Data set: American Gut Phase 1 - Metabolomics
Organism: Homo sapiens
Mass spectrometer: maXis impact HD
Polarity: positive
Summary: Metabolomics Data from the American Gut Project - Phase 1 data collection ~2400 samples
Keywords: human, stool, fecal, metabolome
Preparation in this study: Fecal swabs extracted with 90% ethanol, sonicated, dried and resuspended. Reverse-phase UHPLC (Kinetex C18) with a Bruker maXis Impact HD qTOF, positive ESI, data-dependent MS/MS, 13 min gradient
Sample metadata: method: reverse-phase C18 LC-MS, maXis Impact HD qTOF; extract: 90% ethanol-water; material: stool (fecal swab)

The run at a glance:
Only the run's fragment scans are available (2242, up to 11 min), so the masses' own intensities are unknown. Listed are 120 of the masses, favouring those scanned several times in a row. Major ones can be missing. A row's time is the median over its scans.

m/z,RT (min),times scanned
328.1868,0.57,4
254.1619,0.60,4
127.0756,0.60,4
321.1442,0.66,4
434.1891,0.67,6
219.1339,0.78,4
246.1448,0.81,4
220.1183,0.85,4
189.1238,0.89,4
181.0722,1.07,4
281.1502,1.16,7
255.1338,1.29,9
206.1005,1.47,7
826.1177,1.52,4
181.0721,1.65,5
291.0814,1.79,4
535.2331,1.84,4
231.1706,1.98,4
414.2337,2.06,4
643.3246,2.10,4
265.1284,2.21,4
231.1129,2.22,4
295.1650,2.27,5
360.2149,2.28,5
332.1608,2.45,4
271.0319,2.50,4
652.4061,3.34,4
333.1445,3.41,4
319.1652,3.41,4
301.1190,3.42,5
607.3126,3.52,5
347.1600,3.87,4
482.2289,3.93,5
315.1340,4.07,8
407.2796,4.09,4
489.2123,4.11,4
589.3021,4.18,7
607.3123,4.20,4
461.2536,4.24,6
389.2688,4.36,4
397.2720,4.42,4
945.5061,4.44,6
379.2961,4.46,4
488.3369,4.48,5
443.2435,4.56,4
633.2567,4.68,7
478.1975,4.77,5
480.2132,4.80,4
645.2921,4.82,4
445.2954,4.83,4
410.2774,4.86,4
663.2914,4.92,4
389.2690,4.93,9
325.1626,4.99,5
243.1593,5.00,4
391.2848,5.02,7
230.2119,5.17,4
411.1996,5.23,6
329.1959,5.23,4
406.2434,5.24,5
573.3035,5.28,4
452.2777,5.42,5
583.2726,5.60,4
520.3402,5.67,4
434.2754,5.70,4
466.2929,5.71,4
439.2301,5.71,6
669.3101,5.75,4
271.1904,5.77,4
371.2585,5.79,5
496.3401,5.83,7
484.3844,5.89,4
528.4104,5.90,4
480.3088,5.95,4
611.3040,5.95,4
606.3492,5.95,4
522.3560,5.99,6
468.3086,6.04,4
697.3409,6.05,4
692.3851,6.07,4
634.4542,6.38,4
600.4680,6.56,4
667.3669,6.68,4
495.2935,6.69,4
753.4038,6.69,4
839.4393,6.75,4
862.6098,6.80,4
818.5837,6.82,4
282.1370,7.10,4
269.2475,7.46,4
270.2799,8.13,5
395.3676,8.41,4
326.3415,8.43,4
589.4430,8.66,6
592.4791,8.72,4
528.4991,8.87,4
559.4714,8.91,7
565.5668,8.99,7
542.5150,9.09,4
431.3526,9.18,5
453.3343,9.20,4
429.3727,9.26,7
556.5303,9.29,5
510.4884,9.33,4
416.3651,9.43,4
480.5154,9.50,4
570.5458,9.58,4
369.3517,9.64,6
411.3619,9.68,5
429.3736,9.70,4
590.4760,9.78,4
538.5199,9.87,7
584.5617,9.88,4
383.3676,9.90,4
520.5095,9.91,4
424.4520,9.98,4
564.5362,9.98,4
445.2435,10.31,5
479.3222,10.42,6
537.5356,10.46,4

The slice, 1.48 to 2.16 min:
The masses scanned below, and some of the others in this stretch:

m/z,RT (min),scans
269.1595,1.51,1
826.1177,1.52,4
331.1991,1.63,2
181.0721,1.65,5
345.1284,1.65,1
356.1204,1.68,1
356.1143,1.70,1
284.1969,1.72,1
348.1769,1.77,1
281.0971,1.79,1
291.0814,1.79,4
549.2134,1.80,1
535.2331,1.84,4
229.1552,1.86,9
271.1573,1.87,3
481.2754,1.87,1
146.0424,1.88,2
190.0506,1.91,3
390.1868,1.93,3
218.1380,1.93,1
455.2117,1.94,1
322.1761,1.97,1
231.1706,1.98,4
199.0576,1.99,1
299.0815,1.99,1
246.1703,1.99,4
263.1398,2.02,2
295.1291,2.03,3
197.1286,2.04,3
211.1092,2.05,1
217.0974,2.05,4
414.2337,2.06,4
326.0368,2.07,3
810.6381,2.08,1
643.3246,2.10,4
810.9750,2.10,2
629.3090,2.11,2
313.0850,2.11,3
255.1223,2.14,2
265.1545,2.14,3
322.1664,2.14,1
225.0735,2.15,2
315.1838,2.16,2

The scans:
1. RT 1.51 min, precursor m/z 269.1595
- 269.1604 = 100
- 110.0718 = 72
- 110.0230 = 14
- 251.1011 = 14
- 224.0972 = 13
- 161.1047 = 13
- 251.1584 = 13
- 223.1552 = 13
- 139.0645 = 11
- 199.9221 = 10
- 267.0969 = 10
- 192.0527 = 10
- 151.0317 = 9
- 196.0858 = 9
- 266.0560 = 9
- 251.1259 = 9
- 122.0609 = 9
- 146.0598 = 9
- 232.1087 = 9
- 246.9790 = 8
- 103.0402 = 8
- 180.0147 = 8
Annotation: Mass differences fit CH2O2 to 223.1552. By mass alone: 110.0718 C5H8N3+. Possible markers: 110.0718 (histidine immonium).

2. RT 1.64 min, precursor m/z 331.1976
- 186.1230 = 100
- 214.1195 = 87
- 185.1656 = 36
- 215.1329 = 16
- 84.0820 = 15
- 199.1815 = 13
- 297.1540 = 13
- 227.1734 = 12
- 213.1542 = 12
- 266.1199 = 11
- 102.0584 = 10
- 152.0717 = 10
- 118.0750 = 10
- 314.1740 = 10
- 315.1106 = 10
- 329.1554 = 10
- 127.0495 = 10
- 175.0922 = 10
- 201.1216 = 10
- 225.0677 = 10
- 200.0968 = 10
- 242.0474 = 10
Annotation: Best ion formula, uncertain: C14H27N4O5+. This spectrum alone may not be enough to confirm it.

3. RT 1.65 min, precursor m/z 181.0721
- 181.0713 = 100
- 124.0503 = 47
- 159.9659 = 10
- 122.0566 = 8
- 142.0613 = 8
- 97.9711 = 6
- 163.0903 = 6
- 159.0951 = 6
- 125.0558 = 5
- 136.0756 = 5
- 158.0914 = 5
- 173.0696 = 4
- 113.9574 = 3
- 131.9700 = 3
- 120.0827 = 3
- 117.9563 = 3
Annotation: C7H9N4O2+; most likely C7H8N4O2 as [M+H]+. No structure assigned.
Fragment ions: 124.0503: C5H6N3O+ (C2H3NO lost); 136.0756: C6H8N4+•; 142.0613: C5H8N3O2+ (C2HN lost); 181.0713: C7H9N4O2+ precursor
Possible structures for C7H8N4O2 [M+H]+ (probability): Theophylline, Cn1c(=O)c2[nH]cnc2n(C)c1=O: 0.33; Cn1c2ncnc-2c(O)n(C)c1=O: 0.09; Paraxanthine, Cn1c(O)nc2ncn(C)c2c1=O: 0.05; not listed: 0.53

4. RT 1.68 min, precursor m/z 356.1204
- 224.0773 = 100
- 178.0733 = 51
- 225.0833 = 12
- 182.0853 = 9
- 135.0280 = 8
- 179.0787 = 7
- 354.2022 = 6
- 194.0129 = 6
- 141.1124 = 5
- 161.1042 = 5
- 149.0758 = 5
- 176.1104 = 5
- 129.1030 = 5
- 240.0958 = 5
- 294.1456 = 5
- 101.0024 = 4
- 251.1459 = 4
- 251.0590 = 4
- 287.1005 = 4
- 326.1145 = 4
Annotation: C13H18N5O7+; most likely C13H17N5O7 as [M+H]+. No structure assigned.
Fragment ions: 129.1030: C6H13N2O+; 161.1042: C5H13N4O2+; 178.0733: C7H8N5O+; 224.0773: C7H14NO7+
Possible structures for C13H17N5O7 [M+H]+ (probability): CC(Nc1nc(O)c2ncn(C3OC(CO)C(O)C3O)c2n1)C(=O)O: 0.43; CC1(O)Nc2nc3c(ncn3C3OC(CO)C(O)C3O)c(=O)n2C1O: 0.04; not listed: 0.53

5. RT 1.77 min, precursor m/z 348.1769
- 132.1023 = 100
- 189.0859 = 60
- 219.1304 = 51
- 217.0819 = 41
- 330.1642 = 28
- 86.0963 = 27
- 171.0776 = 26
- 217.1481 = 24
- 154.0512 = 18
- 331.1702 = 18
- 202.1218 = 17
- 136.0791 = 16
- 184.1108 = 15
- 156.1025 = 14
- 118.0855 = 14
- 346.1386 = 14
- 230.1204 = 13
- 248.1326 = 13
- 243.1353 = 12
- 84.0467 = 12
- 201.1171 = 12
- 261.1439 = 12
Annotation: Best ion formula, uncertain: C14H26N3O7+.

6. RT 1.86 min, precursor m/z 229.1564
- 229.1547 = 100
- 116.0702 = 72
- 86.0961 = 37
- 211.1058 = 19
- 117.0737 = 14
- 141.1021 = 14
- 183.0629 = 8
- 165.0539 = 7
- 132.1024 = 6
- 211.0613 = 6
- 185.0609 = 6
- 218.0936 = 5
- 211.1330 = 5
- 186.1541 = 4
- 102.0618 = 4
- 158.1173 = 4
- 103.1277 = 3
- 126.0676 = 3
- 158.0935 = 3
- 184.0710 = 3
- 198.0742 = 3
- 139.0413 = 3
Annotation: By mass alone: 132.1024 C6H14NO2+.

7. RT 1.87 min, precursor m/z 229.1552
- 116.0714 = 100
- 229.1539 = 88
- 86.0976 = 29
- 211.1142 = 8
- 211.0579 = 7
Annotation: C11H21N2O3+; most likely C11H20N2O3 as [M+H]+. No structure assigned. Class: Carboxylic acids and derivatives. This scan alone may not settle the call.
Fragment ions: 86.0976: C5H12N+; 116.0714: C5H10NO2+; 229.1539: C11H21N2O3+ precursor
Possible structures for C11H20N2O3 [M+H]+ (probability): Leucylproline, CC(C)CC(N)C(=O)N1CCCC1C(=O)O: 0.27; H-Ile-Pro-OH, CCC(C)C(N)C(=O)N1CCCC1C(=O)O: 0.14; not listed: 0.59

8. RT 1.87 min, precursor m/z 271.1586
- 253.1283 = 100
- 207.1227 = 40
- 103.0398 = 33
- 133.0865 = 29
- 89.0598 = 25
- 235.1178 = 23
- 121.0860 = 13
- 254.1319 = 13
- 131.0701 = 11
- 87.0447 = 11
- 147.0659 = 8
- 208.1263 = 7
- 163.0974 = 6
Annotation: By mass alone: 121.0860 C5H13O3+.

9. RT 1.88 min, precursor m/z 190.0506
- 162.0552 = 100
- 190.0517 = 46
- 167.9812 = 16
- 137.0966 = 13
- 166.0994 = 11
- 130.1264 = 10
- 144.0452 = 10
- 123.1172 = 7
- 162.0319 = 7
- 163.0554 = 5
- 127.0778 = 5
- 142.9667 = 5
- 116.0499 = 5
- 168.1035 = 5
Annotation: [M+H]+ of C10H7NO3; best candidate, uncertain: Kynurenic acid, O=C(O)c1cc(=O)c2ccccc2[nH]1. This scan alone may not settle the call.
Fragment ions: 116.0499: C8H6N+ (C2H2O3 lost); 144.0452: C9H6NO+ (CH2O2 lost); 162.0552: C9H8NO2+ (CO lost); 190.0517: C10H8NO3+ precursor
Possible structures for C10H7NO3 [M+H]+ (probability): Kynurenic acid, O=C(O)c1cc(=O)c2ccccc2[nH]1: 0.69; not listed: 0.31

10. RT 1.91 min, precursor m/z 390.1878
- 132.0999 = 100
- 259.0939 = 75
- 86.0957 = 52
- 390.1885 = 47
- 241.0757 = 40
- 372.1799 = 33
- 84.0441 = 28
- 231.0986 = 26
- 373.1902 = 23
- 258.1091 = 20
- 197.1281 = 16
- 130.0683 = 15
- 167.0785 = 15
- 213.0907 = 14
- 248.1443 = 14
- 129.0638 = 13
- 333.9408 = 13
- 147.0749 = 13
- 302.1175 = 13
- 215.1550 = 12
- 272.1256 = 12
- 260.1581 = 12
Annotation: Best ion formula, uncertain: C16H28N3O8+. This scan alone may not settle the call.

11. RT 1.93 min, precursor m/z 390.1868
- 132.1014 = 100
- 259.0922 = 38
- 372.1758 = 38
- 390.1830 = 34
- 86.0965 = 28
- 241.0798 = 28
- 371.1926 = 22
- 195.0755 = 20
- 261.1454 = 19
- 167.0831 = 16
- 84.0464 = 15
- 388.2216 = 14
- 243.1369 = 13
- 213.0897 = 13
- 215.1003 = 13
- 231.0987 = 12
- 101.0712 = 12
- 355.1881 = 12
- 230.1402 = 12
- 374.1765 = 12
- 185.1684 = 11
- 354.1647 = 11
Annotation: Best ion formula, uncertain: C16H28N3O8+.
Fragment ions: 86.0965: C5H12N+; 101.0712: C4H9N2O+; 132.1014: C6H14NO2+; 213.0897: C12H11N3O+•; 230.1402: C11H20NO4+; 231.0987: C9H15N2O5+; 243.1369: C14H17N3O+•; 259.0922: C10H15N2O6+; 261.1454: C11H21N2O5+
Possible structures for C16H27N3O8 [M+H]+ (probability): Glu-Glu-Ile, CCC(C)C(NC(=O)C(CCC(=O)O)NC(=O)C(N)CCC(=O)O)C(=O)O: 0.19; Glu-Glu-Leu, CC(C)CC(NC(=O)C(CCC(=O)O)NC(=O)C(N)CCC(=O)O)C(=O)O: 0.17; CC(CC(N)C(=O)O)C(C(=O)C(N)CCC(=O)O)C(=O)C(N)CCC(=O)O: 0.04; not listed: 0.60

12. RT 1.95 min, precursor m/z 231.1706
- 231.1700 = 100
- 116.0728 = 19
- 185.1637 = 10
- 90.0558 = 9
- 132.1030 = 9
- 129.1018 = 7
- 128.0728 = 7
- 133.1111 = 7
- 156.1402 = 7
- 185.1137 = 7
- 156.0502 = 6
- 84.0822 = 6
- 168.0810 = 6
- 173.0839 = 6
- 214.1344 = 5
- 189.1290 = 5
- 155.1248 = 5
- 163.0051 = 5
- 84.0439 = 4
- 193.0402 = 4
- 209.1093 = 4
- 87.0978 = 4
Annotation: The ion is C11H23N2O3+. This scan alone may not settle the call.

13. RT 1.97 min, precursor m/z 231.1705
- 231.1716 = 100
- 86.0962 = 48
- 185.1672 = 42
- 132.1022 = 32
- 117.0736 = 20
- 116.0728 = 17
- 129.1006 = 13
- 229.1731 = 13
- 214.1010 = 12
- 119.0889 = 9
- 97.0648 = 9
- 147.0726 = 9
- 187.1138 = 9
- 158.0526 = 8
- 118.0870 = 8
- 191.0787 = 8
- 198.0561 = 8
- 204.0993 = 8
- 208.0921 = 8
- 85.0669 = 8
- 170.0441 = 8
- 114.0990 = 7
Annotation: The ion is C11H23N2O3+.

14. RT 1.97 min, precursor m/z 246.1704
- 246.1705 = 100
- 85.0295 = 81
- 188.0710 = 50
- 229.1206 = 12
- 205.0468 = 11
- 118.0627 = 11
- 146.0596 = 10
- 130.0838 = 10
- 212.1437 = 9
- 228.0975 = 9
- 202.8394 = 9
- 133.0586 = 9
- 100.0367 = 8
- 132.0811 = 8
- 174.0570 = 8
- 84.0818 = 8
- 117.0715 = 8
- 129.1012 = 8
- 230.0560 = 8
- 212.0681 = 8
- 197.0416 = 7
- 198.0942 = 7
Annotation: The ion is C12H24NO4+. This scan alone may not settle the call.

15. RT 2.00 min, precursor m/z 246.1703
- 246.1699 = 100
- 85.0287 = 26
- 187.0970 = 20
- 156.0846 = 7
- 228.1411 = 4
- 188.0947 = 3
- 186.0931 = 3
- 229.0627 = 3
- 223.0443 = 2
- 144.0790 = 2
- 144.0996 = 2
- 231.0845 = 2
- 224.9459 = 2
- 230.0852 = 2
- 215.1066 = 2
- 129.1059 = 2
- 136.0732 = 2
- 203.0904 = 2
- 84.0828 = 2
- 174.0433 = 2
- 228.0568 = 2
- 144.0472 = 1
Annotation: The ion is C12H24NO4+.
Fragment ions: 85.0287: C4H5O2+; 187.0970: C9H15O4+ (C3H9N lost); 246.1699: C12H24NO4+ precursor

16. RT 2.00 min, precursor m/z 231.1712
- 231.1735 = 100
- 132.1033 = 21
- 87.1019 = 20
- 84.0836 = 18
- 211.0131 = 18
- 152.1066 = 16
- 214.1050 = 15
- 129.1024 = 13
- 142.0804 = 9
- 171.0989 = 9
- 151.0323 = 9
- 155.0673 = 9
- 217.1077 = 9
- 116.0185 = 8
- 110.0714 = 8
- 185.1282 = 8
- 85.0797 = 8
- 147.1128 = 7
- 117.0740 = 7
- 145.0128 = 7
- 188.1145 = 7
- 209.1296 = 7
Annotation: By mass alone: 147.1128 C6H15N2O2+, 129.1024 C6H13N2O+.

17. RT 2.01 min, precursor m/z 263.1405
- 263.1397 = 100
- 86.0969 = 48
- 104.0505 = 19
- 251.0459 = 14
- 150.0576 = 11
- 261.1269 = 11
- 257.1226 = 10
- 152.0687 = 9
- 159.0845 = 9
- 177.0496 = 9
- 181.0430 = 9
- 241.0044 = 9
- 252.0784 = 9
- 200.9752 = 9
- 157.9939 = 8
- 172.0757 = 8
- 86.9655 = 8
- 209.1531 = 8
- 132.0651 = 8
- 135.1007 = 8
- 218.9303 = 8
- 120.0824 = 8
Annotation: By mass alone: 86.0969 C5H12N+. Possible markers: 86.0969 (leucine or isoleucine immonium).

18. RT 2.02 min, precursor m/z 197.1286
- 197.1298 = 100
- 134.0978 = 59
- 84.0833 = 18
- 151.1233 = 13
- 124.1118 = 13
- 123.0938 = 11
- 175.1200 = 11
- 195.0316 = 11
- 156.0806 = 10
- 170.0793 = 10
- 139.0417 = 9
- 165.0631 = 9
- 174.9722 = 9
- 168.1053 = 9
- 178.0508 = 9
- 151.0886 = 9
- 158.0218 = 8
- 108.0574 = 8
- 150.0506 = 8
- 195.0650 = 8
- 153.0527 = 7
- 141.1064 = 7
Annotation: Best ion formula, uncertain: C10H17N2O2+.

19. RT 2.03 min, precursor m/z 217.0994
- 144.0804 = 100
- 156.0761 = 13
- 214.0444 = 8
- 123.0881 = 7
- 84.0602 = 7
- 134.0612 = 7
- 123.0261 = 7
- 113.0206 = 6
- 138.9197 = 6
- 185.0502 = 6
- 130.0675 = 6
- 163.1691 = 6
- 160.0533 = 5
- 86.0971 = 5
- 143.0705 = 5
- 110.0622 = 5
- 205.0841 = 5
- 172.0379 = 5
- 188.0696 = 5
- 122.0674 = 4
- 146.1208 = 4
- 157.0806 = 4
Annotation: By mass alone: 86.0971 C5H12N+.

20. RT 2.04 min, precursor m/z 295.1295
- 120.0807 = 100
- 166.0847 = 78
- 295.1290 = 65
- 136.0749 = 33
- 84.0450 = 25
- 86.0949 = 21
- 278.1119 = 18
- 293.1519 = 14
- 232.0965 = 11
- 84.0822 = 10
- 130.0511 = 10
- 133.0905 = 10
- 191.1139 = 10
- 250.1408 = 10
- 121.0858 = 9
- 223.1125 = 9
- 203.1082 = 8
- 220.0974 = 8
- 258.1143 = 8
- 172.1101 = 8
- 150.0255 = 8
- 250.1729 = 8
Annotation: Tentatively Glutamylphenylalanine, NC(CCC(=O)NC(Cc1ccccc1)C(=O)O)C(=O)O or a related isomer (C14H18N2O5, [M+H]+). Class: Carboxylic acids and derivatives.
Fragment ions: 84.0450: C4H6NO+; 120.0807: C8H10N+; 130.0511: C5H8NO3+; 220.0974: C12H14NO3+ (C2H5NO2 lost); 232.0965: C13H14NO3+ (CH5NO2 lost); 295.1290: C14H19N2O5+ precursor
Possible structures for C14H18N2O5 [M+H]+ (probability): Glutamylphenylalanine, NC(CCC(=O)NC(Cc1ccccc1)C(=O)O)C(=O)O: 0.36; not listed: 0.64

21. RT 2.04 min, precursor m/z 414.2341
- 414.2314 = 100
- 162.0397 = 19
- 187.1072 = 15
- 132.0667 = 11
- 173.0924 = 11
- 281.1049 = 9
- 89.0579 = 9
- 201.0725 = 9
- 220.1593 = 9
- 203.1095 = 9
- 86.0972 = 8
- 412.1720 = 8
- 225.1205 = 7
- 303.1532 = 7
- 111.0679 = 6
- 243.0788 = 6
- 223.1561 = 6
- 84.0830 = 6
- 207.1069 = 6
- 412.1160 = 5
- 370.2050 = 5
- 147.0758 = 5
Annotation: By mass alone: 173.0924 C7H13N2O3+, 86.0972 C5H12N+. Possible markers: 86.0972 (leucine or isoleucine immonium).

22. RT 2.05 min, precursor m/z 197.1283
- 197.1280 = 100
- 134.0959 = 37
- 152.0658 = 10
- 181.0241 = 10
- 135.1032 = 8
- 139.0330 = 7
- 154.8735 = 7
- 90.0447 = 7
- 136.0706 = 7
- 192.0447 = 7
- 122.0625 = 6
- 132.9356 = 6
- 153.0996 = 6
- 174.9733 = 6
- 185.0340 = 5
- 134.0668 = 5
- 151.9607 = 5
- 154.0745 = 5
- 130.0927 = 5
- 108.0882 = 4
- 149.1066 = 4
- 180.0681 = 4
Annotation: Best ion formula, uncertain: C10H17N2O2+.

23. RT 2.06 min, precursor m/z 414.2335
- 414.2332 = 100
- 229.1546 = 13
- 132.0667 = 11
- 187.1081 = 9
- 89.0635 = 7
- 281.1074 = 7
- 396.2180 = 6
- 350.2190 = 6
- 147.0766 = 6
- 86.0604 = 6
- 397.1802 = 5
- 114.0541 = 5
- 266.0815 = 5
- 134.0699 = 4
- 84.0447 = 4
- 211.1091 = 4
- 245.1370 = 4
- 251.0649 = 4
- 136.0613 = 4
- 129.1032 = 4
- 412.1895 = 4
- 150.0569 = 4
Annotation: Best ion formula, uncertain: C18H32N5O6+. This scan alone may not settle the call.
Fragment ions: 84.0447: C4H6NO+; 86.0604: C4H8NO+; 129.1032: C6H13N2O+; 132.0667: C5H10NO3+; 147.0766: C5H11N2O3+; 187.1081: C8H15N2O3+; 211.1091: C10H15N2O3+; 229.1546: C11H21N2O3+; 350.2190: C17H28N5O3+ (CH2O2 + H2O lost); 414.2332: C18H32N5O6+ precursor

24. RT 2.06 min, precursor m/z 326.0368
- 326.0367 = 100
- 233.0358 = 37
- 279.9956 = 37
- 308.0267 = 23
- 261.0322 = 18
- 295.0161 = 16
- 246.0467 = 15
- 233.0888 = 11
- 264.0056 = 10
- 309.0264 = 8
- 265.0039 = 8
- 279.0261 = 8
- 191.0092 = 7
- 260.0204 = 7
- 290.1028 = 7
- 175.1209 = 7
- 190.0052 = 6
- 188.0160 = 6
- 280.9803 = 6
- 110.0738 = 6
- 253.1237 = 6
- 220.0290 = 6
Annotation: [M+H]+ of C11H11N5O3S2, probably Urothion, CSc1c(C(O)CO)sc2nc3nc(N)[nH]c(=O)c3nc12.

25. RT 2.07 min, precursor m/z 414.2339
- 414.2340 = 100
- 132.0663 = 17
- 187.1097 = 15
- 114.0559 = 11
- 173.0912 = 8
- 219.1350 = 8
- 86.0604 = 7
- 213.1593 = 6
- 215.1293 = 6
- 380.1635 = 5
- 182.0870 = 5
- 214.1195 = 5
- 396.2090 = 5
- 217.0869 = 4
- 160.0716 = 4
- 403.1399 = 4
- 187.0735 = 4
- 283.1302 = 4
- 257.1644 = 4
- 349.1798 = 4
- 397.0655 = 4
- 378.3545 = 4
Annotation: Best ion formula, uncertain: C18H32N5O6+. This scan alone may not settle the call.
Fragment ions: 86.0604: C4H8NO+; 114.0559: C5H8NO2+; 132.0663: C5H10NO3+; 160.0716: C5H10N3O3+; 187.0735: C10H9N3O+•; 213.1593: C11H21N2O2+; 214.1195: C9H16N3O3+; 217.0869: C13H13O3+; 219.1350: C9H19N2O4+; 257.1644: C16H21N2O+; 283.1302: C13H19N2O5+; 414.2340: C18H32N5O6+ precursor

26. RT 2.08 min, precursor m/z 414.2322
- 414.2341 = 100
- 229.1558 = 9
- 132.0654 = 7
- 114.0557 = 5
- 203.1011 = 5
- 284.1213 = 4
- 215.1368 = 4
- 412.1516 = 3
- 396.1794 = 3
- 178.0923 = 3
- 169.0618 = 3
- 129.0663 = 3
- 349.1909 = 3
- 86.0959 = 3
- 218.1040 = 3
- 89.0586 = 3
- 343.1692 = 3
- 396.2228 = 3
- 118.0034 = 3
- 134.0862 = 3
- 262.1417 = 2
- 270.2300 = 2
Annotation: Mass differences fit H2O to 396.2228. By mass alone: 132.0654 C5H10NO3+, 129.0663 C5H9N2O2+, 114.0557 C5H8NO2+. Formula candidates: C16H33N5NaO6+, score 0.08.

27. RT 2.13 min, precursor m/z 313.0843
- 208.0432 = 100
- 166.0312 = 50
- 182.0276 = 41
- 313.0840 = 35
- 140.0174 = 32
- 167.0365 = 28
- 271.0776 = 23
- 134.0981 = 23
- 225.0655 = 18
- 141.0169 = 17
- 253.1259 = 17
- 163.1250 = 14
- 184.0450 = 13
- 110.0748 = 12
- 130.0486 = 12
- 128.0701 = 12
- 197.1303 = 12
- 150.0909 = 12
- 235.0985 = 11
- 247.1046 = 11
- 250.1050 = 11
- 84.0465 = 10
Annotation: [M+H]+ of C13H16N2O5S; best candidate, uncertain: Acetaminophen mercapturate, CC(=O)Nc1ccc(O)c(SCC(NC(C)=O)C(=O)O)c1. This scan alone may not settle the call.
Fragment ions: 128.0701: C6H10NO2+; 140.0174: C6H6NOS+; 150.0909: C9H12NO+; 182.0276: C8H8NO2S+; 208.0432: C10H10NO2S+; 225.0655: C13H9N2O2+; 313.0840: C13H17N2O5S+ precursor
Possible structures for C13H16N2O5S [M+H]+ (probability): Acetaminophen mercapturate, CC(=O)Nc1ccc(O)c(SCC(NC(C)=O)C(=O)O)c1: 0.65; not listed: 0.35

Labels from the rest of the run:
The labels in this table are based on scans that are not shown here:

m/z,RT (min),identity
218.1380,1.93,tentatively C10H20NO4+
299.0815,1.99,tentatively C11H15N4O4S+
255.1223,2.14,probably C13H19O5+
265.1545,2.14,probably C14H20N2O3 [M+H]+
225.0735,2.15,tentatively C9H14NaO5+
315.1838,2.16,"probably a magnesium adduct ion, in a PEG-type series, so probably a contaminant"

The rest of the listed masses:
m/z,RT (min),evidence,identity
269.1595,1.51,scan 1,unknown
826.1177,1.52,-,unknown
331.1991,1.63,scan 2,tentatively C14H27N4O5+
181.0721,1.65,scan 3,probably C7H8N4O2 [M+H]+
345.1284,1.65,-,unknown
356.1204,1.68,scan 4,probably C13H17N5O7 [M+H]+
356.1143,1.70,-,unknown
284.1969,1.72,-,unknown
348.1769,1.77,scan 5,tentatively C14H26N3O7+
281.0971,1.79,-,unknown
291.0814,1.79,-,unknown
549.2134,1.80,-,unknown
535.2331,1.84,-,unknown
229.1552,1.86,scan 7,probably C11H20N2O3 [M+H]+
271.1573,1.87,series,"likely a PEG-type polymer or detergent, in a series with steps of C2H4O"
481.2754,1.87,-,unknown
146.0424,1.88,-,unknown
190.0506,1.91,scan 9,"tentatively Kynurenic acid, C10H7NO3 [M+H]+"
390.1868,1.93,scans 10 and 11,tentatively C16H28N3O8+
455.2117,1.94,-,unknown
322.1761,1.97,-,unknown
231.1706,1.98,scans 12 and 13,probably C11H23N2O3+
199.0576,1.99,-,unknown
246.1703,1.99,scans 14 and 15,probably C12H24NO4+
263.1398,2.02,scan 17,unknown
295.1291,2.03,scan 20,"tentatively Glutamylphenylalanine or an isomer, C14H18N2O5 [M+H]+"
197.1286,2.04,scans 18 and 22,tentatively C10H17N2O2+
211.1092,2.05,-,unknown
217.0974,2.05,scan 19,unknown
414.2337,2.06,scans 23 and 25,tentatively C18H32N5O6+
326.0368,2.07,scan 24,"likely Urothion, C11H11N5O3S2 [M+H]+"
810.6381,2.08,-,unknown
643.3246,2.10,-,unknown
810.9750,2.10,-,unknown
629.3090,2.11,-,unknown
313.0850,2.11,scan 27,"tentatively Acetaminophen mercapturate, C13H16N2O5S [M+H]+"
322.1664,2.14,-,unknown